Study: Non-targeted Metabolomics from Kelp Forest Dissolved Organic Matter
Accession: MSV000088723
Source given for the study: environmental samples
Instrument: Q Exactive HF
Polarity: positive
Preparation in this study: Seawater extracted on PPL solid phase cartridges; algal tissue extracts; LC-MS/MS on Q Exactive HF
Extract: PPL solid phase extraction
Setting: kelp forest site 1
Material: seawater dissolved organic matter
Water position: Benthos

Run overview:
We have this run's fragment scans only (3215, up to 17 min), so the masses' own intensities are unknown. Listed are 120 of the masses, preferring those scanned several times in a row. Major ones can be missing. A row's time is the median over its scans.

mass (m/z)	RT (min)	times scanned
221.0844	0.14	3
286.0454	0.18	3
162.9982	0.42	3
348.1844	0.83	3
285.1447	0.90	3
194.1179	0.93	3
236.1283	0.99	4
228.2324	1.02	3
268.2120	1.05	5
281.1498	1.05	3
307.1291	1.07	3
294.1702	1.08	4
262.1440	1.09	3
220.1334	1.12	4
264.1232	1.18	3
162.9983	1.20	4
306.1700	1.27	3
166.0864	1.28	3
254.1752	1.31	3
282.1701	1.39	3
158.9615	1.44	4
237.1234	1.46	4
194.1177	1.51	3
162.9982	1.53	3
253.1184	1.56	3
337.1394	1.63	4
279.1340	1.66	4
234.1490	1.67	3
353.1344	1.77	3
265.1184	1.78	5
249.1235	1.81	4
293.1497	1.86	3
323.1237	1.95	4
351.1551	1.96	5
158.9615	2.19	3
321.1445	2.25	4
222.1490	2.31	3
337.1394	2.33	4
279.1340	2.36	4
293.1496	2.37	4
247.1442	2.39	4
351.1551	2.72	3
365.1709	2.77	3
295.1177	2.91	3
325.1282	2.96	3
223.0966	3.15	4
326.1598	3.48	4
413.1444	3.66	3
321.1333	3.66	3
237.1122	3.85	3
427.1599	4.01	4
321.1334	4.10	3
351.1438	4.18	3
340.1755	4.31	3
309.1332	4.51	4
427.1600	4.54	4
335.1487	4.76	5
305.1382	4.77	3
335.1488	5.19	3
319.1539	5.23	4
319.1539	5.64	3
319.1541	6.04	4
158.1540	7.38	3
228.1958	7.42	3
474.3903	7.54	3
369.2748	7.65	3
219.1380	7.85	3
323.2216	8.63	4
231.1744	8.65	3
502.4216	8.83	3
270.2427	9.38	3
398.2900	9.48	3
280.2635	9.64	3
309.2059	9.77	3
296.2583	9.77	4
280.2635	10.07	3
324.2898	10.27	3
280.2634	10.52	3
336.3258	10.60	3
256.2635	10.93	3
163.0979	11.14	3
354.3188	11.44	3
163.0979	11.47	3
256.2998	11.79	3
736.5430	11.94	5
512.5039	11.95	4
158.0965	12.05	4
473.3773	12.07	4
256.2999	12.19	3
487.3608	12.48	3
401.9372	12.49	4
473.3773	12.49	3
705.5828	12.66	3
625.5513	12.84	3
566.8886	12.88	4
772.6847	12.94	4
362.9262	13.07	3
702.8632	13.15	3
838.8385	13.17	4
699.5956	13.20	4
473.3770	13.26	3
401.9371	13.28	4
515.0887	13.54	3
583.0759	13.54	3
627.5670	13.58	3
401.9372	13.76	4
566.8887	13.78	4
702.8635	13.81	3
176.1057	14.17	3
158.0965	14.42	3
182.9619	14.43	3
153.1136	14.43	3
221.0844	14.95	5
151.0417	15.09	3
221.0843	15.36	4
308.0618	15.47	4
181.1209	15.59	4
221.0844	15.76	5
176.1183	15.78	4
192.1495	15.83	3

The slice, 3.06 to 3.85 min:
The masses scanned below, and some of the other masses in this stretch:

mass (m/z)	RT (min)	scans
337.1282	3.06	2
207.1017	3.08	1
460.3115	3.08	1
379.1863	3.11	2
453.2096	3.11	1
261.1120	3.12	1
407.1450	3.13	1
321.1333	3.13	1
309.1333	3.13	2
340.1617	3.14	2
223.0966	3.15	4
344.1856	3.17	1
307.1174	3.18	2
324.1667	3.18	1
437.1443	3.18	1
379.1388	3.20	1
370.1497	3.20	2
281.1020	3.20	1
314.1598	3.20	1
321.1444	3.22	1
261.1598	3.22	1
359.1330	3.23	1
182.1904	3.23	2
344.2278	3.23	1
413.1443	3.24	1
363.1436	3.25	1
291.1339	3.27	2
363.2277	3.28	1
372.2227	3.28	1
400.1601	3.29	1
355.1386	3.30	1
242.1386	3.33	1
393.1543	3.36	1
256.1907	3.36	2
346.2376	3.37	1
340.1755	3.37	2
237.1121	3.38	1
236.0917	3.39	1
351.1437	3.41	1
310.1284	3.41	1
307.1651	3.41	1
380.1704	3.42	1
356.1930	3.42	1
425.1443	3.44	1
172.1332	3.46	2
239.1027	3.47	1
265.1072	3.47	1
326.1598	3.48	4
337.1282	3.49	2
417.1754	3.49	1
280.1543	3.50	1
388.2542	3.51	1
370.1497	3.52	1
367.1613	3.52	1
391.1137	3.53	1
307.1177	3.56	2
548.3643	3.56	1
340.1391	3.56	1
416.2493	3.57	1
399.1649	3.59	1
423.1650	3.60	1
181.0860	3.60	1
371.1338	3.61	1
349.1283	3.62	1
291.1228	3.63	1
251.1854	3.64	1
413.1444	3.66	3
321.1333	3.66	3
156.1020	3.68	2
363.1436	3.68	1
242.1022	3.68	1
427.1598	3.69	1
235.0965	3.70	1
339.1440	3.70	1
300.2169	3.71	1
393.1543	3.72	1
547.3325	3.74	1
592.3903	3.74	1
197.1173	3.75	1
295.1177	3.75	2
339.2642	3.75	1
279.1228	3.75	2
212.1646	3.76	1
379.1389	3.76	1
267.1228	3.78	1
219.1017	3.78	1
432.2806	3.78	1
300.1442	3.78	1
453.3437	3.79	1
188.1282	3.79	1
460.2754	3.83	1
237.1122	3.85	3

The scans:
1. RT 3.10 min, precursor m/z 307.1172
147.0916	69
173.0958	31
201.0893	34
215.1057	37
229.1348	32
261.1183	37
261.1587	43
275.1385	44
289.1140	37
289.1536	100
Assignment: The ion is C16H19O6+. A better scan would help confirm this.

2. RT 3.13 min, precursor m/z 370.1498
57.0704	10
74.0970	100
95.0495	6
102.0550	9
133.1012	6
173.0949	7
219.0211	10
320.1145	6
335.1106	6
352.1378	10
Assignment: Best ion formula, uncertain: C17H24NO8+. Confidence 0.60.
Peak formulas, by exact mass: 57.0704 = C4H9+; 74.0970 = C4H12N+; 95.0495 = C6H7O+; 102.0550 = C4H8NO2+; 133.1012 = C10H13+; 320.1145 = C16H18NO6+

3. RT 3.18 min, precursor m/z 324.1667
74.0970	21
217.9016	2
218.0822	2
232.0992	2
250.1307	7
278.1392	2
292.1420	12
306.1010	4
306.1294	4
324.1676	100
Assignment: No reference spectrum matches. No formula scored well. Neutral losses: CH4O to 292.1420. By mass alone: 74.0970 C4H12N+.

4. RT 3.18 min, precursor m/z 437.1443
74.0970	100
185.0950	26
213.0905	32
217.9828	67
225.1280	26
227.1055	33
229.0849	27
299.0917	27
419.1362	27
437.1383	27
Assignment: Best ion formula, uncertain: C21H25O10+. A better scan would help confirm this.

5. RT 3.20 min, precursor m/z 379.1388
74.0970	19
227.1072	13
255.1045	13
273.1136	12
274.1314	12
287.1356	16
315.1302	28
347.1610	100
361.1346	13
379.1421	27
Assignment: Likely formula C19H22O8 ([M+H]+, ion C19H23O8+).

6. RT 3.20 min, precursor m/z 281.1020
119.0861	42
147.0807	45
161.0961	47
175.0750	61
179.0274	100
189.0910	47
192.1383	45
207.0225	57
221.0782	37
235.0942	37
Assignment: Likely formula C14H16O6 ([M+H]+, ion C14H17O6+). Confidence 0.84.
Peak formulas, by exact mass: 119.0861 = C9H11+; 147.0807 = C10H11O+; 161.0961 = C11H13O+; 175.0750 = C11H11O2+; 189.0910 = C12H13O2+
Candidates for C14H16O6 [M+H]+, with the chance of each: CC12COC(=O)C1(O)C1CC3(CC(=O)O1)C2=CCC3O (12%); CC12OC3(C)C4C(=O)OC1C1(C)OC4(C)C3C(=O)OC21 (5%); CC12OC3(C)C4OC(=O)C1C1(C)OC4(C)C3C(=O)OC21 (5%); none of these (78%)

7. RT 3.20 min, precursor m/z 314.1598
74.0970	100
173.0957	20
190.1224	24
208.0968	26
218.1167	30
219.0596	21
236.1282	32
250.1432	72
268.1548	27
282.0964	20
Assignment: Likely formula C15H23NO6 ([M+H]+, ion C15H24NO6+). Confidence 0.83.
Peak formulas, by exact mass: 74.0970 = C4H12N+; 173.0957 = C12H13O+; 190.1224 = C12H16NO+; 208.0968 = C11H14NO3+; 236.1282 = C13H18NO3+; 268.1548 = C14H22NO4+

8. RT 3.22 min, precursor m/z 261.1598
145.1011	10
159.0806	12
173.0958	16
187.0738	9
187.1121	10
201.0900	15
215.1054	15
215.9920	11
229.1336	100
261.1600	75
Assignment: Best ion formula, uncertain: C15H21N2O2+. Confidence 0.84.
Peak formulas, by exact mass: 145.1011 = C11H13+; 159.0806 = C11H11O+; 173.0958 = C12H13O+; 187.1121 = C13H15O+; 229.1336 = C14H17N2O+; 261.1600 = precursor

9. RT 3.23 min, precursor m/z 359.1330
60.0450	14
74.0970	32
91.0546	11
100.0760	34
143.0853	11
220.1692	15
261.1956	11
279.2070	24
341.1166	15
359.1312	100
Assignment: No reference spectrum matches. No formula scored well. By mass alone: 100.0760 C5H10NO+, 91.0546 C7H7+, 74.0970 C4H12N+, 60.0450 C2H6NO+. Commonly read as 91.0546 (benzyl or tropylium), though other structures fit.

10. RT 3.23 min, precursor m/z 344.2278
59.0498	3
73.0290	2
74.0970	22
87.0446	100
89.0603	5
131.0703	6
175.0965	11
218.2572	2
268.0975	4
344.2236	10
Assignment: Best ion formula, uncertain: C14H34NO8+. Confidence 0.65.
Peak formulas, by exact mass: 87.0446 = C4H7O2+; 89.0603 = C4H9O2+; 131.0703 = C6H11O3+; 175.0965 = C8H15O4+

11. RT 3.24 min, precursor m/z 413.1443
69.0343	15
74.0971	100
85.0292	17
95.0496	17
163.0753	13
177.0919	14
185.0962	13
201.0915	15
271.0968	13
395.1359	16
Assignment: Best ion formula, uncertain: C19H25O10+. Confidence 0.84.
Peak formulas, by exact mass: 69.0343 = C4H5O+; 85.0292 = C4H5O2+; 95.0496 = C6H7O+; 163.0753 = C10H11O2+; 177.0919 = C11H13O2+; 185.0962 = C13H13O+; 201.0915 = C13H13O2+; 271.0968 = C16H15O4+; 395.1359 = C19H23O9+

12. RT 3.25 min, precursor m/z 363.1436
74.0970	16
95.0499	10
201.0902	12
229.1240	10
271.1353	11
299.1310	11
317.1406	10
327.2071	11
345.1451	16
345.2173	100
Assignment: Best ion formula, uncertain: C19H23O7+.

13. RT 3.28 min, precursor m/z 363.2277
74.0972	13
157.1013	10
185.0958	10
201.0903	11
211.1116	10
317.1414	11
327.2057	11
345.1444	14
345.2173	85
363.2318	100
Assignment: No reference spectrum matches. Tentative formulas, best first: C20H31N2O4+ 0.93. Top candidate: [M+H]+ of C20H30N2O4. Assuming C20H31N2O4+: assigned product ions: 345.2173 C20H29N2O3+, 185.0958 C13H13O+, 157.1013 C12H13+, 74.0972 C4H12N+. Neutral losses: H2O to 345.2173.

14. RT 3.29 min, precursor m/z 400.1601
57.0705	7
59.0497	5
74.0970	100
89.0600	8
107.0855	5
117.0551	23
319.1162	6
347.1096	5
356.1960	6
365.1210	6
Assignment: Best ion formula, uncertain: C18H26NO9+. Confidence 0.60.
Peak formulas, by exact mass: 57.0705 = C4H9+; 59.0497 = C3H7O+; 74.0970 = C4H12N+; 89.0600 = C4H9O2+; 107.0855 = C8H11+; 117.0551 = C5H9O3+

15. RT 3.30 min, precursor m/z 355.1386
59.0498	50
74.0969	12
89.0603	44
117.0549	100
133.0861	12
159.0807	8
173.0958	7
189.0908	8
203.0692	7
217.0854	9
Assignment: Likely formula C17H22O8 ([M+H]+, ion C17H23O8+). Confidence 0.96.
Peak formulas, by exact mass: 59.0498 = C3H7O+; 89.0603 = C4H9O2+; 117.0549 = C5H9O3+; 133.0861 = C6H13O3+; 159.0807 = C11H11O+; 173.0958 = C12H13O+; 189.0908 = C12H13O2+

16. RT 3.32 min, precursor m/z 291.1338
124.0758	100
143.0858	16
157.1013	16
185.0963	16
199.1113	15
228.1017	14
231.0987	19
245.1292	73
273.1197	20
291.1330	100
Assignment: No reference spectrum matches. Tentative formulas, best first: C15H19N2O4+ 0.93. Top candidate: [M+H]+ of C15H18N2O4. Assuming C15H19N2O4+: fragments: 245.1292 C14H17N2O2+, 228.1017 C14H14NO2+, 185.0963 C13H13O+, 157.1013 C12H13+, 143.0858 C11H11+, 124.0758 C7H10NO+. Neutral losses: CH2O2 to 245.1292.

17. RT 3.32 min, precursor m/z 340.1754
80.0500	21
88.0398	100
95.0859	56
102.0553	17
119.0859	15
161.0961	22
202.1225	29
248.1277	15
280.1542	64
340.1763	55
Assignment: Likely formula C17H25NO6 ([M+H]+, ion C17H26NO6+). Confidence 0.75. Likely class: Carboxylic acids and derivatives.
Peak formulas, by exact mass: 80.0500 = C5H6N+; 88.0398 = C3H6NO2+; 95.0859 = C7H11+; 102.0553 = C4H8NO2+; 119.0859 = C9H11+; 161.0961 = C11H13O+; 202.1225 = C13H16NO+; 280.1542 = C15H22NO4+; 340.1763 = precursor

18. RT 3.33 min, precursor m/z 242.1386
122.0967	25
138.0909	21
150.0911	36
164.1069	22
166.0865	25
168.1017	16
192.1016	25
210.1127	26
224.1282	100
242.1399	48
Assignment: Likely formula C12H19NO4 ([M+H]+, ion C12H20NO4+). Confidence 0.89.
Peak formulas, by exact mass: 122.0967 = C8H12N+; 138.0909 = C8H12NO+; 150.0911 = C9H12NO+; 164.1069 = C10H14NO+; 166.0865 = C9H12NO2+; 168.1017 = C9H14NO2+; 192.1016 = C11H14NO2+; 210.1127 = C11H16NO3+; 224.1282 = C12H18NO3+; 242.1399 = precursor

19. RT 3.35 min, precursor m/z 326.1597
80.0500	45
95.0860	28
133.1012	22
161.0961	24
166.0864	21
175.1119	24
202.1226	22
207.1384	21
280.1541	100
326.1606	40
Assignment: Likely formula C16H23NO6 ([M+H]+, ion C16H24NO6+). Confidence 0.96. Likely class: Carboxylic acids and derivatives.
Peak formulas, by exact mass: 80.0500 = C5H6N+; 95.0860 = C7H11+; 133.1012 = C10H13+; 161.0961 = C11H13O+; 166.0864 = C9H12NO2+; 175.1119 = C12H15O+; 202.1226 = C13H16NO+; 207.1384 = C13H19O2+; 326.1606 = precursor
Candidates for C16H23NO6 [M+H]+, with the chance of each: COC(=O)CC1C(C(C)=CC=CC(C)C(=O)O)CNC1C(=O)O (in silico) (9%); CC(=CC=CC(C)(C)C(=O)O)C1CNC(C(=O)O)C1CC(=O)O (6%); COC(=O)C(C)C=CC=C(C)C1CNC(C(=O)O)C1CC(=O)O (in silico) (3%); none of these (82%)

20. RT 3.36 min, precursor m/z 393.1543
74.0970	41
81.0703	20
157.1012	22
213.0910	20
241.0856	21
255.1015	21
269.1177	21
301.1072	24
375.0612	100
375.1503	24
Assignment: Best ion formula, uncertain: C20H25O8+. Confidence 0.84.
Peak formulas, by exact mass: 81.0703 = C6H9+; 157.1012 = C12H13+; 213.0910 = C14H13O2+; 241.0856 = C15H13O3+; 255.1015 = C16H15O3+; 269.1177 = C17H17O3+; 301.1072 = C17H17O5+
Candidates for C20H24O8 [M+H]+, with the chance of each: C=C1C(=O)OC2C=C(C)C3=CC(=O)C(C)(CC(OC(=O)C(C)(O)C(C)O)C12)O3 (10%); none of these (90%)

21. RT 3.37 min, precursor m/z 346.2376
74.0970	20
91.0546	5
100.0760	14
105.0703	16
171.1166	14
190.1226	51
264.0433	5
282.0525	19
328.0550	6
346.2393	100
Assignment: The ion is C21H32NO3+. Confidence 0.95.
Peak formulas, by exact mass: 74.0970 = C4H12N+; 91.0546 = C7H7+; 100.0760 = C5H10NO+; 105.0703 = C8H9+; 171.1166 = C13H15+; 190.1226 = C12H16NO+; 346.2393 = precursor

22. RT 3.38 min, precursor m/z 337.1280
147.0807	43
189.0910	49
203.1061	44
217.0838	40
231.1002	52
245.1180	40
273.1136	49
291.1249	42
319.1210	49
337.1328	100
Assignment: Likely formula C17H20O7 ([M+H]+, ion C17H21O7+). Confidence 0.89.
Peak formulas, by exact mass: 147.0807 = C10H11O+; 189.0910 = C12H13O2+; 245.1180 = C15H17O3+; 273.1136 = C16H17O4+; 337.1328 = precursor

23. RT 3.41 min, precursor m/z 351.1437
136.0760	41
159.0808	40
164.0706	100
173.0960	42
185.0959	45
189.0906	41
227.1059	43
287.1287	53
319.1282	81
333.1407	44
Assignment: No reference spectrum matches. No formula scored well. Neutral losses: CH2O2 + H2O to 287.1287, C6H10O5 to 189.0906. By mass alone: 136.0760 C8H10NO+. Commonly read as 136.0760 (tyrosine immonium), though other structures fit.

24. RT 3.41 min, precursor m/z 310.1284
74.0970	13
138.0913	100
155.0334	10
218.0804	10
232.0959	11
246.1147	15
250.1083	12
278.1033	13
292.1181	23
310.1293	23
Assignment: The ion is C15H20NO6+. Confidence 0.99.
Peak formulas, by exact mass: 74.0970 = C4H12N+; 138.0913 = C8H12NO+; 155.0334 = C7H7O4+; 250.1083 = C13H16NO4+; 278.1033 = C14H16NO5+; 292.1181 = C15H18NO5+; 310.1293 = precursor

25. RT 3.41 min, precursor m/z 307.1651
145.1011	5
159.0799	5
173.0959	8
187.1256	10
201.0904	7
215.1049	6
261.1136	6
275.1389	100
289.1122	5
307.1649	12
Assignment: Best ion formula, uncertain: C16H23N2O4+. A better scan would help confirm this. Confidence 0.77.
Peak formulas, by exact mass: 145.1011 = C11H13+; 173.0959 = C12H13O+; 261.1136 = C15H17O4+; 275.1389 = C15H19N2O3+; 307.1649 = precursor

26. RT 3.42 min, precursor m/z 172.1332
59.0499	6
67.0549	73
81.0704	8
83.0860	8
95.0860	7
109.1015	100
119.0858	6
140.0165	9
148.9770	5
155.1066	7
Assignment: The ion is C9H18NO2+. Confidence 1.00.
Peak formulas, by exact mass: 59.0499 = C3H7O+; 67.0549 = C5H7+; 81.0704 = C6H9+; 83.0860 = C6H11+; 95.0860 = C7H11+; 109.1015 = C8H13+; 119.0858 = C9H11+; 155.1066 = C9H15O2+

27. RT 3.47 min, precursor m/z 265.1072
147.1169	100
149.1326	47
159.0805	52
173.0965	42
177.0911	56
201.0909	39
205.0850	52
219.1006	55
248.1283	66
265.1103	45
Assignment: The ion is C14H17O5+. Confidence 1.00.
Peak formulas, by exact mass: 147.1169 = C11H15+; 149.1326 = C11H17+; 159.0805 = C11H11O+; 173.0965 = C12H13O+; 177.0911 = C11H13O2+; 201.0909 = C13H13O2+; 265.1103 = precursor

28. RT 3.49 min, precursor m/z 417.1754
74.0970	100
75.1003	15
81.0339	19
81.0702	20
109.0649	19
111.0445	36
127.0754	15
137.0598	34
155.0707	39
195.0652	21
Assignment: Best ion formula, uncertain: C19H29O10+. Confidence 0.82.
Peak formulas, by exact mass: 81.0339 = C5H5O+; 81.0702 = C6H9+; 109.0649 = C7H9O+; 111.0445 = C6H7O2+; 127.0754 = C7H11O2+; 137.0598 = C8H9O2+; 155.0707 = C8H11O3+; 195.0652 = C10H11O4+

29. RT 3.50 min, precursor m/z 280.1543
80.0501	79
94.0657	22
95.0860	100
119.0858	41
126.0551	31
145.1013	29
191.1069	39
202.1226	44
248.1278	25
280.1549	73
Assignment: The ion is C15H22NO4+. May be an in-source fragment. Confidence 1.00.
Peak formulas, by exact mass: 80.0501 = C5H6N+; 94.0657 = C6H8N+; 95.0860 = C7H11+; 119.0858 = C9H11+; 126.0551 = C6H8NO2+; 145.1013 = C11H13+; 191.1069 = C12H15O2+; 202.1226 = C13H16NO+; 280.1549 = precursor

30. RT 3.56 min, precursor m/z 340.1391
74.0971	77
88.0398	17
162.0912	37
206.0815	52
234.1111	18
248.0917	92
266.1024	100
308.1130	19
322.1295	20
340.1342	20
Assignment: Likely formula C16H21NO7 ([M+H]+, ion C16H22NO7+). Confidence 0.90.
Peak formulas, by exact mass: 74.0971 = C4H12N+; 88.0398 = C3H6NO2+; 162.0912 = C10H12NO+; 206.0815 = C11H12NO3+; 248.0917 = C13H14NO4+; 266.1024 = C13H16NO5+; 308.1130 = C15H18NO6+; 322.1295 = C16H20NO6+

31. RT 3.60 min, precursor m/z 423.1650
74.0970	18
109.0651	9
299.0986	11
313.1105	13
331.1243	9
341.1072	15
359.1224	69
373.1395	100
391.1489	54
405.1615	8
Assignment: Best ion formula, uncertain: C21H27O9+. This spectrum alone may not be enough to confirm it. Much of the strong signal is not assigned to this ion.

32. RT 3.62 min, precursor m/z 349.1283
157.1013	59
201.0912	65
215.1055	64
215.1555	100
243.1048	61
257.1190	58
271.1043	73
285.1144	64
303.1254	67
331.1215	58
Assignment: Likely formula C18H20O7 ([M+H]+, ion C18H21O7+). A better scan would help confirm this. Confidence 0.89.
Peak formulas, by exact mass: 157.1013 = C12H13+; 201.0912 = C13H13O2+; 257.1190 = C16H17O3+

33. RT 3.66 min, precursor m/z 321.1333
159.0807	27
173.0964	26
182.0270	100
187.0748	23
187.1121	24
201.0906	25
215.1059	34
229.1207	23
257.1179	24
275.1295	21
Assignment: Likely formula C17H20O6 ([M+H]+, ion C17H21O6+). Confidence 0.86.
Peak formulas, by exact mass: 159.0807 = C11H11O+; 173.0964 = C12H13O+; 187.1121 = C13H15O+; 201.0906 = C13H13O2+; 257.1179 = C16H17O3+; 275.1295 = C16H19O4+

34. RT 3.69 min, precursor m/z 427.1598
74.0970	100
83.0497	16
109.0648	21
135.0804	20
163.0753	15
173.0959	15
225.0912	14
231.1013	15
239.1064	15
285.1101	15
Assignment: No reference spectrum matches. No formula scored well. By mass alone: 135.0804 C9H11O+, 109.0648 C7H9O+, 83.0497 C5H7O+, 74.0970 C4H12N+.

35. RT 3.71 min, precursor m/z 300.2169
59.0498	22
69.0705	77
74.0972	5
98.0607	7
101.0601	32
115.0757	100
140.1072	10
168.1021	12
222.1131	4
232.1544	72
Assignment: The ion is C16H30NO4+. Confidence 0.93.
Peak formulas, by exact mass: 59.0498 = C3H7O+; 69.0705 = C5H9+; 74.0972 = C4H12N+; 98.0607 = C5H8NO+; 101.0601 = C5H9O2+; 115.0757 = C6H11O2+; 140.1072 = C8H14NO+; 168.1021 = C9H14NO2+; 232.1544 = C11H22NO4+

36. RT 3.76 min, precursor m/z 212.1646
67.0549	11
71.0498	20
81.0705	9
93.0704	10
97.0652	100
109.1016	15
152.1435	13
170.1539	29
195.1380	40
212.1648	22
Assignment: The ion is C12H22NO2+. Confidence 0.99.
Peak formulas, by exact mass: 67.0549 = C5H7+; 71.0498 = C4H7O+; 81.0705 = C6H9+; 93.0704 = C7H9+; 97.0652 = C6H9O+; 109.1016 = C8H13+; 152.1435 = C10H18N+; 170.1539 = C10H20NO+; 195.1380 = C12H19O2+; 212.1648 = precursor

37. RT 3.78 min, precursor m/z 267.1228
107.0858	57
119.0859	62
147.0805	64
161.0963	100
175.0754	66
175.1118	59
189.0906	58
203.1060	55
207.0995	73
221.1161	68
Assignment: Likely formula C14H18O5 ([M+H]+, ion C14H19O5+). Confidence 0.84.
Peak formulas, by exact mass: 107.0858 = C8H11+; 119.0859 = C9H11+; 147.0805 = C10H11O+; 161.0963 = C11H13O+; 175.0754 = C11H11O2+; 175.1118 = C12H15O+; 189.0906 = C12H13O2+
Candidates for C14H18O5 [M+H]+, with the chance of each: CC1C(=O)OC2C(=O)C3(CCC(=O)O3)C(C)CCC12 (6%); C=C1C(=O)OC2CC(C)C3C(=O)OC(O)C3(C)CC12 (3%); Pezizolide D, CC=CC1=C(CCC2(C)CC(O)C(=O)O2)COC1=O (3%); none of these (88%)

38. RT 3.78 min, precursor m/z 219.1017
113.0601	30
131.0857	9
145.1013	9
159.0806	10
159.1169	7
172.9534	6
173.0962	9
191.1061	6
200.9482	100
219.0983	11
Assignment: The ion is C13H15O3+. Much of the strong signal is not assigned to this ion.

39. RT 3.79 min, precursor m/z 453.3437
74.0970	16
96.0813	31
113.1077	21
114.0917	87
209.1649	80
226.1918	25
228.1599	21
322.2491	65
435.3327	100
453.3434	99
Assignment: The ion is C24H45N4O4+. Confidence 0.99. Likely class: Lactams.
Peak formulas, by exact mass: 74.0970 = C4H12N+; 96.0813 = C6H10N+; 113.1077 = C6H13N2+; 114.0917 = C6H12NO+; 209.1649 = C12H21N2O+; 226.1918 = C12H24N3O+; 228.1599 = C12H22NO3+; 322.2491 = C18H32N3O2+; 453.3434 = precursor

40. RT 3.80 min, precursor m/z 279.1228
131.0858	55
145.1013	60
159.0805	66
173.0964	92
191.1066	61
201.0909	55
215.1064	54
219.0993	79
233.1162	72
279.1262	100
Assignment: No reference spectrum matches. No formula scored well. Neutral losses: CH2O2 + H2O to 215.1064. By mass alone: 159.0805 C11H11O+, 145.1013 C11H13+, 131.0858 C10H11+.

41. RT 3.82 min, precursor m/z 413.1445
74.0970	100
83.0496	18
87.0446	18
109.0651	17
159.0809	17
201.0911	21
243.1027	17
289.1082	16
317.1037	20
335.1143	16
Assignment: Likely formula C19H24O10 ([M+H]+, ion C19H25O10+). Confidence 0.91.
Peak formulas, by exact mass: 83.0496 = C5H7O+; 87.0446 = C4H7O2+; 109.0651 = C7H9O+; 159.0809 = C11H11O+; 201.0911 = C13H13O2+; 243.1027 = C15H15O3+; 289.1082 = C16H17O5+; 317.1037 = C17H17O6+; 335.1143 = C17H19O7+

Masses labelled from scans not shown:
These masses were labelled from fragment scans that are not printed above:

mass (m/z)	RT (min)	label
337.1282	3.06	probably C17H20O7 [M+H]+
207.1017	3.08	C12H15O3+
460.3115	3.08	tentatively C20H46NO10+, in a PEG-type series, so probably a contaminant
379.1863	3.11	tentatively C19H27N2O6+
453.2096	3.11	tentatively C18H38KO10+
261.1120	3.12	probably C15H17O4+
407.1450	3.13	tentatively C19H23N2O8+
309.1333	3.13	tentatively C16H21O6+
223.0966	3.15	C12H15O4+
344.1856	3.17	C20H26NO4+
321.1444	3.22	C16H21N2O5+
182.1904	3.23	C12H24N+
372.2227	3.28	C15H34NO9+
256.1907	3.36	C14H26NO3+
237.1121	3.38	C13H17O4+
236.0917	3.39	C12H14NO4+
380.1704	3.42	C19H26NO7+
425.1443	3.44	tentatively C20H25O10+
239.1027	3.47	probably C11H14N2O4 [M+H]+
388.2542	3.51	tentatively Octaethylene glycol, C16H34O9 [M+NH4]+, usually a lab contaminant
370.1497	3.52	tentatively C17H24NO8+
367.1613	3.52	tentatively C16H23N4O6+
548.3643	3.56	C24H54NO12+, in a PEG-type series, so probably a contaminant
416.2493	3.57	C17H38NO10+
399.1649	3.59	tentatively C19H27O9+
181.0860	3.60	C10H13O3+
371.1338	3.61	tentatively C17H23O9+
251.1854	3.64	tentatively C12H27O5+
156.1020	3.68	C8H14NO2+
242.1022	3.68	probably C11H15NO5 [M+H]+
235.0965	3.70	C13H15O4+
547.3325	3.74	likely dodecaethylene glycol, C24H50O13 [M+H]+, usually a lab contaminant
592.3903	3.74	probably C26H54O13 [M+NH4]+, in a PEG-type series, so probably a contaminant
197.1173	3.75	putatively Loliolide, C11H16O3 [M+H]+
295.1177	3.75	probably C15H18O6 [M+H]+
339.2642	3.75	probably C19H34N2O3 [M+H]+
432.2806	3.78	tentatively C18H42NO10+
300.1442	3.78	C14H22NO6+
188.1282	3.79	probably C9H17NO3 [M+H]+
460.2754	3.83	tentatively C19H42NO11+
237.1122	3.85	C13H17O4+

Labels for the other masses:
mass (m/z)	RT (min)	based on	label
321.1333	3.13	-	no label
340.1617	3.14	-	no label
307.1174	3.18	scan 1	probably C16H19O6+
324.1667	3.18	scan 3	no label
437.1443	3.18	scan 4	tentatively C21H25O10+
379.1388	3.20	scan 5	probably C19H22O8 [M+H]+
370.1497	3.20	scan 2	tentatively C17H24NO8+
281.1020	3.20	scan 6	probably C14H16O6 [M+H]+
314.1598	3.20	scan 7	probably C15H23NO6 [M+H]+
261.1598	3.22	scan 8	tentatively C15H21N2O2+
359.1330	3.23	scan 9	no label
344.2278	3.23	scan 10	tentatively C14H34NO8+
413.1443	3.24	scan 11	tentatively C19H25O10+
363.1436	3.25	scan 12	tentatively C19H23O7+
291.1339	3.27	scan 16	no label
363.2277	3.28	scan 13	no label
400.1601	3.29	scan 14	tentatively C18H26NO9+
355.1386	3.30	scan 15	probably C17H22O8 [M+H]+
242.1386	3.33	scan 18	probably C12H19NO4 [M+H]+
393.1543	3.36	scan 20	tentatively C20H25O8+
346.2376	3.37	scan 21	C21H32NO3+
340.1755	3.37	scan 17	probably C17H25NO6 [M+H]+
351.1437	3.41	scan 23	no label
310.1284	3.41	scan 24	C15H20NO6+
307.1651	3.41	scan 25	tentatively C16H23N2O4+
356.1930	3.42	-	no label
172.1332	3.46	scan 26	C9H18NO2+
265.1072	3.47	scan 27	C14H17O5+
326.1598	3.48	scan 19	probably C16H23NO6 [M+H]+
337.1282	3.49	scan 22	probably C17H20O7 [M+H]+
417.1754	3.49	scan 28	tentatively C19H29O10+
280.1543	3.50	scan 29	C15H22NO4+
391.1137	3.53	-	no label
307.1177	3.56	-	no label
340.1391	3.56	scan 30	probably C16H21NO7 [M+H]+
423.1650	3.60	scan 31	tentatively C21H27O9+ (the spectrum may be mixed)
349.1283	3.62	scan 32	probably C18H20O7 [M+H]+
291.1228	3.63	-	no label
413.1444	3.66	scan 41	probably C19H24O10 [M+H]+
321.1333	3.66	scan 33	probably C17H20O6 [M+H]+
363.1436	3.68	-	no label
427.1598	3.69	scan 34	no label
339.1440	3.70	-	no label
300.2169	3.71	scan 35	C16H30NO4+
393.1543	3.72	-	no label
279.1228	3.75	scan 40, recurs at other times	no label (perhaps background, or a peak's tail)
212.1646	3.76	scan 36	C12H22NO2+
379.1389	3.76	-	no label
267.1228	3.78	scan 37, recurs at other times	probably C14H18O5 [M+H]+ (perhaps background, or a peak's tail)
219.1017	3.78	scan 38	probably C13H15O3+ (the spectrum may be mixed)
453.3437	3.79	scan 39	C24H45N4O4+